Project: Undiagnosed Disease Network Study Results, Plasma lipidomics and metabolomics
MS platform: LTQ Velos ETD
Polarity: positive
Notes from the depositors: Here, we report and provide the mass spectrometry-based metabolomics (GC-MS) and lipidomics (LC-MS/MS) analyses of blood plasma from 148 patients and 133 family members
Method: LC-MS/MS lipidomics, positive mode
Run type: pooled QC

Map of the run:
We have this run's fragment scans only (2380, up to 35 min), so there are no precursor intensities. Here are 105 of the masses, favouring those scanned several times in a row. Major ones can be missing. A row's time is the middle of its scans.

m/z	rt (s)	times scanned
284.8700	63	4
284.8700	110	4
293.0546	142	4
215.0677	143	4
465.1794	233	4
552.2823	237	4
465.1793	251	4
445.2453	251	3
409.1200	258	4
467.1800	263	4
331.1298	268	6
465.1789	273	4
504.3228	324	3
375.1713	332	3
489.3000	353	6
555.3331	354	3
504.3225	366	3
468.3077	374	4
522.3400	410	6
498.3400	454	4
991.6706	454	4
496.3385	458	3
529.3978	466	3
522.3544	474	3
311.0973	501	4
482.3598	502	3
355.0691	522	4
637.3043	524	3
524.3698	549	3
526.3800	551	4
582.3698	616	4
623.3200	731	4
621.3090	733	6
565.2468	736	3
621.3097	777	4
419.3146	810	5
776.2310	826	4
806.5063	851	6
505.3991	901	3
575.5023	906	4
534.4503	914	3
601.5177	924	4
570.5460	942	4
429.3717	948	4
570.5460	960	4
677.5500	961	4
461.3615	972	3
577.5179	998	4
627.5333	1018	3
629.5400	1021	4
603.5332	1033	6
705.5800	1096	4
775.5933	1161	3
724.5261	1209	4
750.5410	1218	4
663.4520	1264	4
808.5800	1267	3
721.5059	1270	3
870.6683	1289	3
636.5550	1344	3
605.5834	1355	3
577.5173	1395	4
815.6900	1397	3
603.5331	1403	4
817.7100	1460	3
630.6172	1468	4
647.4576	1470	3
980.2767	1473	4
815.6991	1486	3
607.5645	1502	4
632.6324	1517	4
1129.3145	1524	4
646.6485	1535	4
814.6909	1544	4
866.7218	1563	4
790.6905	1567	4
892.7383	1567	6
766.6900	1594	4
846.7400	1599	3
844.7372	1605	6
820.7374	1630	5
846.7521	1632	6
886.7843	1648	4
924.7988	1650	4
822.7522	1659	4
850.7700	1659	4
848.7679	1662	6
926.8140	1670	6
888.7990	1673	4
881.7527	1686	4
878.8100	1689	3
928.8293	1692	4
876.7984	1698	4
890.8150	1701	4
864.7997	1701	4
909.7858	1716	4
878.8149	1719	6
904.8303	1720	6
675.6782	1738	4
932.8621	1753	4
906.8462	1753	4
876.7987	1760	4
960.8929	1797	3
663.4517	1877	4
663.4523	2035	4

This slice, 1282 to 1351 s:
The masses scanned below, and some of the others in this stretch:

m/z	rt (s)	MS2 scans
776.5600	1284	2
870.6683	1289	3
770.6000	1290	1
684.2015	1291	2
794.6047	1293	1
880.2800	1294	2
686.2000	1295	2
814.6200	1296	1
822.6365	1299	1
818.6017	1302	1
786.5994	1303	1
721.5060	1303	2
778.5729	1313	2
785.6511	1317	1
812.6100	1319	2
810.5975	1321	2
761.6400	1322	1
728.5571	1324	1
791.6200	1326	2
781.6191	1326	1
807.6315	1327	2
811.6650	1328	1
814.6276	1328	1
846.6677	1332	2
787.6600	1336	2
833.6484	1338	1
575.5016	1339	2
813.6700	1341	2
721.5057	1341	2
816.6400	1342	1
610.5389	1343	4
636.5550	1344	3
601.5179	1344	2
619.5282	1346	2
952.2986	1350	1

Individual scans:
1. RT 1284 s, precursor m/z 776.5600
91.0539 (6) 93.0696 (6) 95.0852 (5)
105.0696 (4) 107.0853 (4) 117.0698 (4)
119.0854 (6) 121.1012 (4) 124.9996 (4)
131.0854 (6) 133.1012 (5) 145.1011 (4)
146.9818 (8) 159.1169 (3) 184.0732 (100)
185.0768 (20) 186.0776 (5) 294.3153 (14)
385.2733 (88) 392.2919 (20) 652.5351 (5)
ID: Composition C45H79NO7P+; not identified further. Confidence 0.99.
Annotated peaks:
- 91.0539 = C7H7+
- 93.0696 = C7H9+
- 95.0852 = C7H11+
- 105.0696 = C8H9+
- 107.0853 = C8H11+
- 119.0854 = C9H11+
- 131.0854 = C10H11+
- 133.1012 = C10H13+
- 145.1011 = C11H13+
- 184.0732 = C5H15NO4P+
- 294.3153 = C20H40N+
- 385.2733 = C25H37O3+
- 392.2919 = C20H43NO4P+

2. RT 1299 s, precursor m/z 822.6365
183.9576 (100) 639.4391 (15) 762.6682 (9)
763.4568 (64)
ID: Ion formula probably C48H89NO7P+. A better scan would help confirm this. Some main peaks are unassigned, so the spectrum may be mixed.

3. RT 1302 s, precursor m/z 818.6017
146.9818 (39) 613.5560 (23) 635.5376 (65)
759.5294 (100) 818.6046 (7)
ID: Likely formula C46H86NO7P ([M+Na]+, ion C46H86NNaO7P+). Confidence 0.99.
Annotated peaks:
- 146.9818 = C2H5NaO4P+
- 613.5560 = C41H73O3+
- 759.5294 = C43H77NaO7P+ (C3H9N lost)
- 818.6046 = C46H86NNaO7P+ (precursor)

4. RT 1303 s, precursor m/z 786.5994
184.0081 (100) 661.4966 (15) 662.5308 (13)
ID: Ion formula probably C44H85NO8P+.

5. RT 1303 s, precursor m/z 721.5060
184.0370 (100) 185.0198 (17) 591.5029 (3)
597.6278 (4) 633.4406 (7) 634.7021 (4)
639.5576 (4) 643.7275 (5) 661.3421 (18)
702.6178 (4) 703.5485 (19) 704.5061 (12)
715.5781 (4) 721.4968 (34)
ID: Ion formula probably C38H73O12+. A better scan would help confirm this. Confidence 0.58.
Annotated peaks:
- 184.0370 = C8H8O5+•

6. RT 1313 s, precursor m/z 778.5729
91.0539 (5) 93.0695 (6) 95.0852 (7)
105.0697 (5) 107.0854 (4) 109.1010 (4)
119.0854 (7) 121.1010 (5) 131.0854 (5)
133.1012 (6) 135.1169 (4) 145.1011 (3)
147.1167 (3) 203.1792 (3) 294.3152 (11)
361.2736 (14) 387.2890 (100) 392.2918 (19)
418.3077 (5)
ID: Composition C45H81NO7P+; not identified further. Confidence 1.00.
Annotated peaks:
- 91.0539 = C7H7+
- 93.0695 = C7H9+
- 95.0852 = C7H11+
- 105.0697 = C8H9+
- 107.0854 = C8H11+
- 119.0854 = C9H11+
- 121.1010 = C9H13+
- 131.0854 = C10H11+
- 133.1012 = C10H13+
- 294.3152 = C20H40N+
- 361.2736 = C23H37O3+
- 387.2890 = C25H39O3+
- 392.2918 = C20H43NO4P+
- 418.3077 = C22H45NO4P+

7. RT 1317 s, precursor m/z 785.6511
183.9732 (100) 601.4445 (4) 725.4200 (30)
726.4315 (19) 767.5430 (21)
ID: Ion formula probably C45H90N2O6P+. A better scan would help confirm this. Some main peaks are unassigned, so the spectrum may be mixed.

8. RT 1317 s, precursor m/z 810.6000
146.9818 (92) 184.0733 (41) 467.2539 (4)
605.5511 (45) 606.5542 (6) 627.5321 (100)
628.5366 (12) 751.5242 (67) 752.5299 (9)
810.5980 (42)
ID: Composition C44H86NNaO8P+; not identified further. A better scan would help confirm this. Confidence 0.93.
Annotated peaks:
- 146.9818 = C2H5NaO4P+
- 467.2539 = C23H41NaO6P+
- 605.5511 = C39H73O4+
- 751.5242 = C41H77NaO8P+ (C3H9N lost)
- 810.5980 = C44H86NNaO8P+ (precursor)

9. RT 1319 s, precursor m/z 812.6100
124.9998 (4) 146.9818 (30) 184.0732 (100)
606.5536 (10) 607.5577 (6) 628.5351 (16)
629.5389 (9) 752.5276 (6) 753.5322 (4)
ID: Likely formula C46H86NO8P ([M+H]+, ion C46H87NO8P+). Confidence 0.99.
Annotated peaks:
- 184.0732 = C5H15NO4P+

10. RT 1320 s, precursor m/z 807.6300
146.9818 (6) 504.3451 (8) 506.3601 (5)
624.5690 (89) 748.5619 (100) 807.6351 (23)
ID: Tentatively the lipid SM 40:2;O2 (C45H89N2O6P, [M+Na]+). Confidence 0.50.
Annotated peaks:
- 146.9818 = C2H5NaO4P+
- 504.3451 = C26H51NO6P+
- 506.3601 = C26H53NO6P+
- 748.5619 = C42H80NNaO6P+ (C3H9N lost)
- 807.6351 = C45H89N2NaO6P+ (precursor)

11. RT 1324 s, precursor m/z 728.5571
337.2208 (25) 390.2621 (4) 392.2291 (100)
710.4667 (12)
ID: Ion formula probably C41H79NO7P+. A better scan would help confirm this.

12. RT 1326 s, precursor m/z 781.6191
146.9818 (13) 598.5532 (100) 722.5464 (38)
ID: Likely formula C43H87N2O6P ([M+Na]+, ion C43H87N2NaO6P+). Confidence 0.95.
Annotated peaks:
- 146.9818 = C2H5NaO4P+
- 722.5464 = C40H78NNaO6P+ (C3H9N lost)

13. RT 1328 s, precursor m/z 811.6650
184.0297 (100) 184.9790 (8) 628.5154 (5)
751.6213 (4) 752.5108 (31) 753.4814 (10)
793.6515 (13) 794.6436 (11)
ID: Ion formula probably C47H92N2O6P+. A better scan would help confirm this.

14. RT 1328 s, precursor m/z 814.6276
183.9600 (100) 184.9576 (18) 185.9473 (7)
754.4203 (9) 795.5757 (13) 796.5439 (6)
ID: Ion formula probably C46H89NO8P+. A better scan would help confirm this. Some main peaks are unassigned, so the spectrum may be mixed.

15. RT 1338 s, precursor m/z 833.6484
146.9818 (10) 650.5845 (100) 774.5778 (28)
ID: Likely formula C47H91N2O6P ([M+Na]+, ion C47H91N2NaO6P+). Confidence 0.82. Class: Sphingolipids.
Annotated peaks:
- 146.9818 = C2H5NaO4P+
- 774.5778 = C44H82NNaO6P+ (C3H9N lost)

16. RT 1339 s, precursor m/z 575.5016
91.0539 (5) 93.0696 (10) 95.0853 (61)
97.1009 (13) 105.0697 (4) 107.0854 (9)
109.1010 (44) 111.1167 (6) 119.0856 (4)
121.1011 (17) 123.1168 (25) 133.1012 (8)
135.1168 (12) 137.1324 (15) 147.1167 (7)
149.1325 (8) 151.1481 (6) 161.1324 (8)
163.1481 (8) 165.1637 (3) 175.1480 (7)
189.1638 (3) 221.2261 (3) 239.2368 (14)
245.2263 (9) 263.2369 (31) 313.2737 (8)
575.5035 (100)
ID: Composition C37H67O4+; not identified further. Confidence 0.99. Class: Glycerolipids.
Annotated peaks:
- 91.0539 = C7H7+
- 93.0696 = C7H9+
- 95.0853 = C7H11+
- 97.1009 = C7H13+
- 105.0697 = C8H9+
- 107.0854 = C8H11+
- 109.1010 = C8H13+
- 111.1167 = C8H15+
- 119.0856 = C9H11+
- 121.1011 = C9H13+
- 123.1168 = C9H15+
- 133.1012 = C10H13+
- 135.1168 = C10H15+
- 137.1324 = C10H17+
- 147.1167 = C11H15+
- 149.1325 = C11H17+
- 151.1481 = C11H19+
- 161.1324 = C12H17+
- 163.1481 = C12H19+
- 165.1637 = C12H21+
- 175.1480 = C13H19+
- 189.1638 = C14H21+
- 221.2261 = C16H29+
- 239.2368 = C16H31O+
- 245.2263 = C18H29+
- 263.2369 = C18H31O+
- 313.2737 = C19H37O3+
- 575.5035 = C37H67O4+ (precursor)

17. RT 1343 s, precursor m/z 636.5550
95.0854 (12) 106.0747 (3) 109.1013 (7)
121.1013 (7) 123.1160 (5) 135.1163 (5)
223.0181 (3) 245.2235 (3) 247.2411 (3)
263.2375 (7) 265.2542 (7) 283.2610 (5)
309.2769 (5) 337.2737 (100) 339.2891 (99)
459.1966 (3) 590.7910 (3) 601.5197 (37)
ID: [M+NH4]+ of DG 18:1_18:2, C39H70O5 (rule-based lipid annotation).
Annotated peaks:
- 95.0854 = C7H11+
- 109.1013 = C8H13+
- 121.1013 = C9H13+
- 123.1160 = C9H15+
- 135.1163 = C10H15+
- 263.2375 = C18H31O+
- 337.2737 = C21H37O3+
- 339.2891 = C21H39O3+
- 601.5197 = C39H69O4+ (H2O + NH3 lost)

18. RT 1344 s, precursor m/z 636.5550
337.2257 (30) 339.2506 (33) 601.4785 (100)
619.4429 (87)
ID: Ion formula probably C39H74NO5+. A better scan would help confirm this. Some main peaks are unassigned, so the spectrum may be mixed.

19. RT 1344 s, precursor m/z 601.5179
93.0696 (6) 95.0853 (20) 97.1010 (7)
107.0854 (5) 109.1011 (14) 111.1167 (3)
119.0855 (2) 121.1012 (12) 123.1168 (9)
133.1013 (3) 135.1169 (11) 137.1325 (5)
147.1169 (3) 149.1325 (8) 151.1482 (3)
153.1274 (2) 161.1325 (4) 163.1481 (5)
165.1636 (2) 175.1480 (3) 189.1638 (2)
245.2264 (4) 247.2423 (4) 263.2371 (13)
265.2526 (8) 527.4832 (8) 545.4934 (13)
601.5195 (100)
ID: Comes out with scan 17, and the two masses fit one molecule, C39H70O5, as [M+NH4]+ there and [M+H-H2O]+ here. That would make the ion C39H69O4+.
Annotated peaks:
- 93.0696 = C7H9+
- 95.0853 = C7H11+
- 97.1010 = C7H13+
- 107.0854 = C8H11+
- 109.1011 = C8H13+
- 111.1167 = C8H15+
- 119.0855 = C9H11+
- 121.1012 = C9H13+
- 123.1168 = C9H15+
- 133.1013 = C10H13+
- 135.1169 = C10H15+
- 137.1325 = C10H17+
- 147.1169 = C11H15+
- 149.1325 = C11H17+
- 151.1482 = C11H19+
- 153.1274 = C10H17O+
- 161.1325 = C12H17+
- 163.1481 = C12H19+
- 165.1636 = C12H21+
- 175.1480 = C13H19+
- 189.1638 = C14H21+
- 245.2264 = C18H29+
- 247.2423 = C18H31+
- 263.2371 = C18H31O+
- 265.2526 = C18H33O+
- 527.4832 = C36H63O2+ (C3H6O2 lost)
- 545.4934 = C36H65O3+ (C3H4O lost)
- 601.5195 = C39H69O4+ (precursor)

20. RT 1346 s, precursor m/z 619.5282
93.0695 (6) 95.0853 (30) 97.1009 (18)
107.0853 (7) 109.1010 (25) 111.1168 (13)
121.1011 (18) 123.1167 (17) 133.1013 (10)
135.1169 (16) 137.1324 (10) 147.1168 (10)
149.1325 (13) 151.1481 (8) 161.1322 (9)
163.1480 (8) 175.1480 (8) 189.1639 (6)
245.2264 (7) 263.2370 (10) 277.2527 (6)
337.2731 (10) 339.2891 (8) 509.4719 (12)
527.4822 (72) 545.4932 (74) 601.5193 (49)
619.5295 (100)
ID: Elutes with scan 17, and together they fit one molecule, C39H70O5, as [M+NH4]+ there and [M+H]+ here. So this ion is probably C39H71O5+.
Annotated peaks:
- 93.0695 = C7H9+
- 95.0853 = C7H11+
- 97.1009 = C7H13+
- 107.0853 = C8H11+
- 109.1010 = C8H13+
- 111.1168 = C8H15+
- 121.1011 = C9H13+
- 123.1167 = C9H15+
- 133.1013 = C10H13+
- 135.1169 = C10H15+
- 137.1324 = C10H17+
- 147.1168 = C11H15+
- 149.1325 = C11H17+
- 151.1481 = C11H19+
- 161.1322 = C12H17+
- 163.1480 = C12H19+
- 175.1480 = C13H19+
- 189.1639 = C14H21+
- 245.2264 = C18H29+
- 263.2370 = C18H31O+
- 277.2527 = C19H33O+
- 337.2731 = C21H37O3+
- 339.2891 = C21H39O3+
- 509.4719 = C36H61O+
- 527.4822 = C36H63O2+ (C3H8O3 lost)
- 545.4932 = C36H65O3+ (C3H6O2 lost)
- 601.5193 = C39H69O4+ (H2O lost)
- 619.5295 = C39H71O5+ (precursor)

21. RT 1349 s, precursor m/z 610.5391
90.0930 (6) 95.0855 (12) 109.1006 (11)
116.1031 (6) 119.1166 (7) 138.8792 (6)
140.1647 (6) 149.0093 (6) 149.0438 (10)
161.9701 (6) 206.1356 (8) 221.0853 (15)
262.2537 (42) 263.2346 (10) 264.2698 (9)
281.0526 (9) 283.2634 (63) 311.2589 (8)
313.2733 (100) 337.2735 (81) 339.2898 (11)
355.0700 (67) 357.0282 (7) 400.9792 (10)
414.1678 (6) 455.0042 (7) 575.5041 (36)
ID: Composition C37H72NO5+; not identified further. Confidence 0.99.
Annotated peaks:
- 95.0855 = C7H11+
- 109.1006 = C8H13+
- 149.0438 = C5H9O5+
- 262.2537 = C18H32N+
- 283.2634 = C18H35O2+
- 311.2589 = C19H35O3+
- 313.2733 = C19H37O3+
- 337.2735 = C21H37O3+
- 339.2898 = C21H39O3+
- 575.5041 = C37H67O4+ (H2O + NH3 lost)

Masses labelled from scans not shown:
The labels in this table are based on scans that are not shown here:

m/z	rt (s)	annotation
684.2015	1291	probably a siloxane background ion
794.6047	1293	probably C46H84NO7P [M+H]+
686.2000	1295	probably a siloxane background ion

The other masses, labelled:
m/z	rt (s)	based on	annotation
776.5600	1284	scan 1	C45H79NO7P+
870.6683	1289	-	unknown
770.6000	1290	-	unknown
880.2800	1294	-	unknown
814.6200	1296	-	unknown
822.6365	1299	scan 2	tentatively C48H89NO7P+ (the spectrum may be mixed)
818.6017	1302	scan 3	probably C46H86NO7P [M+Na]+
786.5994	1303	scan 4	tentatively C44H85NO8P+
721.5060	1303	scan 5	tentatively C38H73O12+
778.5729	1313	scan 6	C45H81NO7P+
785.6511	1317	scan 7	tentatively C45H90N2O6P+ (the spectrum may be mixed)
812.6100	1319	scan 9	probably C46H86NO8P [M+H]+
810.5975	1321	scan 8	probably C44H86NNaO8P+
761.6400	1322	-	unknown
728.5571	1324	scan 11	tentatively C41H79NO7P+
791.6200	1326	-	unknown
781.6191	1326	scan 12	probably C43H87N2O6P [M+Na]+
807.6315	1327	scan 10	tentatively SM 40:2;O2, C45H89N2O6P [M+Na]+
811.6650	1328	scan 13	tentatively C47H92N2O6P+
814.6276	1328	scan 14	tentatively C46H89NO8P+ (the spectrum may be mixed)
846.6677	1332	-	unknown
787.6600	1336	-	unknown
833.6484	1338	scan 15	probably C47H91N2O6P [M+Na]+
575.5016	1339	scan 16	C37H67O4+
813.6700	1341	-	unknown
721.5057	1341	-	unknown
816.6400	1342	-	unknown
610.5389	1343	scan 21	C37H72NO5+
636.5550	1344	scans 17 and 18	DG 18:1_18:2, C39H70O5 [M+NH4]+
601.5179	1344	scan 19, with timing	probably [M+H-H2O]+ of the molecule that gives 636.5550 (DG 18:1_18:2)
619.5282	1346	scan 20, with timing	probably [M+H]+ of the molecule that gives 636.5550 (DG 18:1_18:2)
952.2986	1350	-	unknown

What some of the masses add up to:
- At 1344 s, 3 masses probably come from one molecule, DG 18:1_18:2 (C39H70O5): 636.5550 [M+NH4]+, 619.5282 [M+H]+ and 601.5179 [M+H-H2O]+.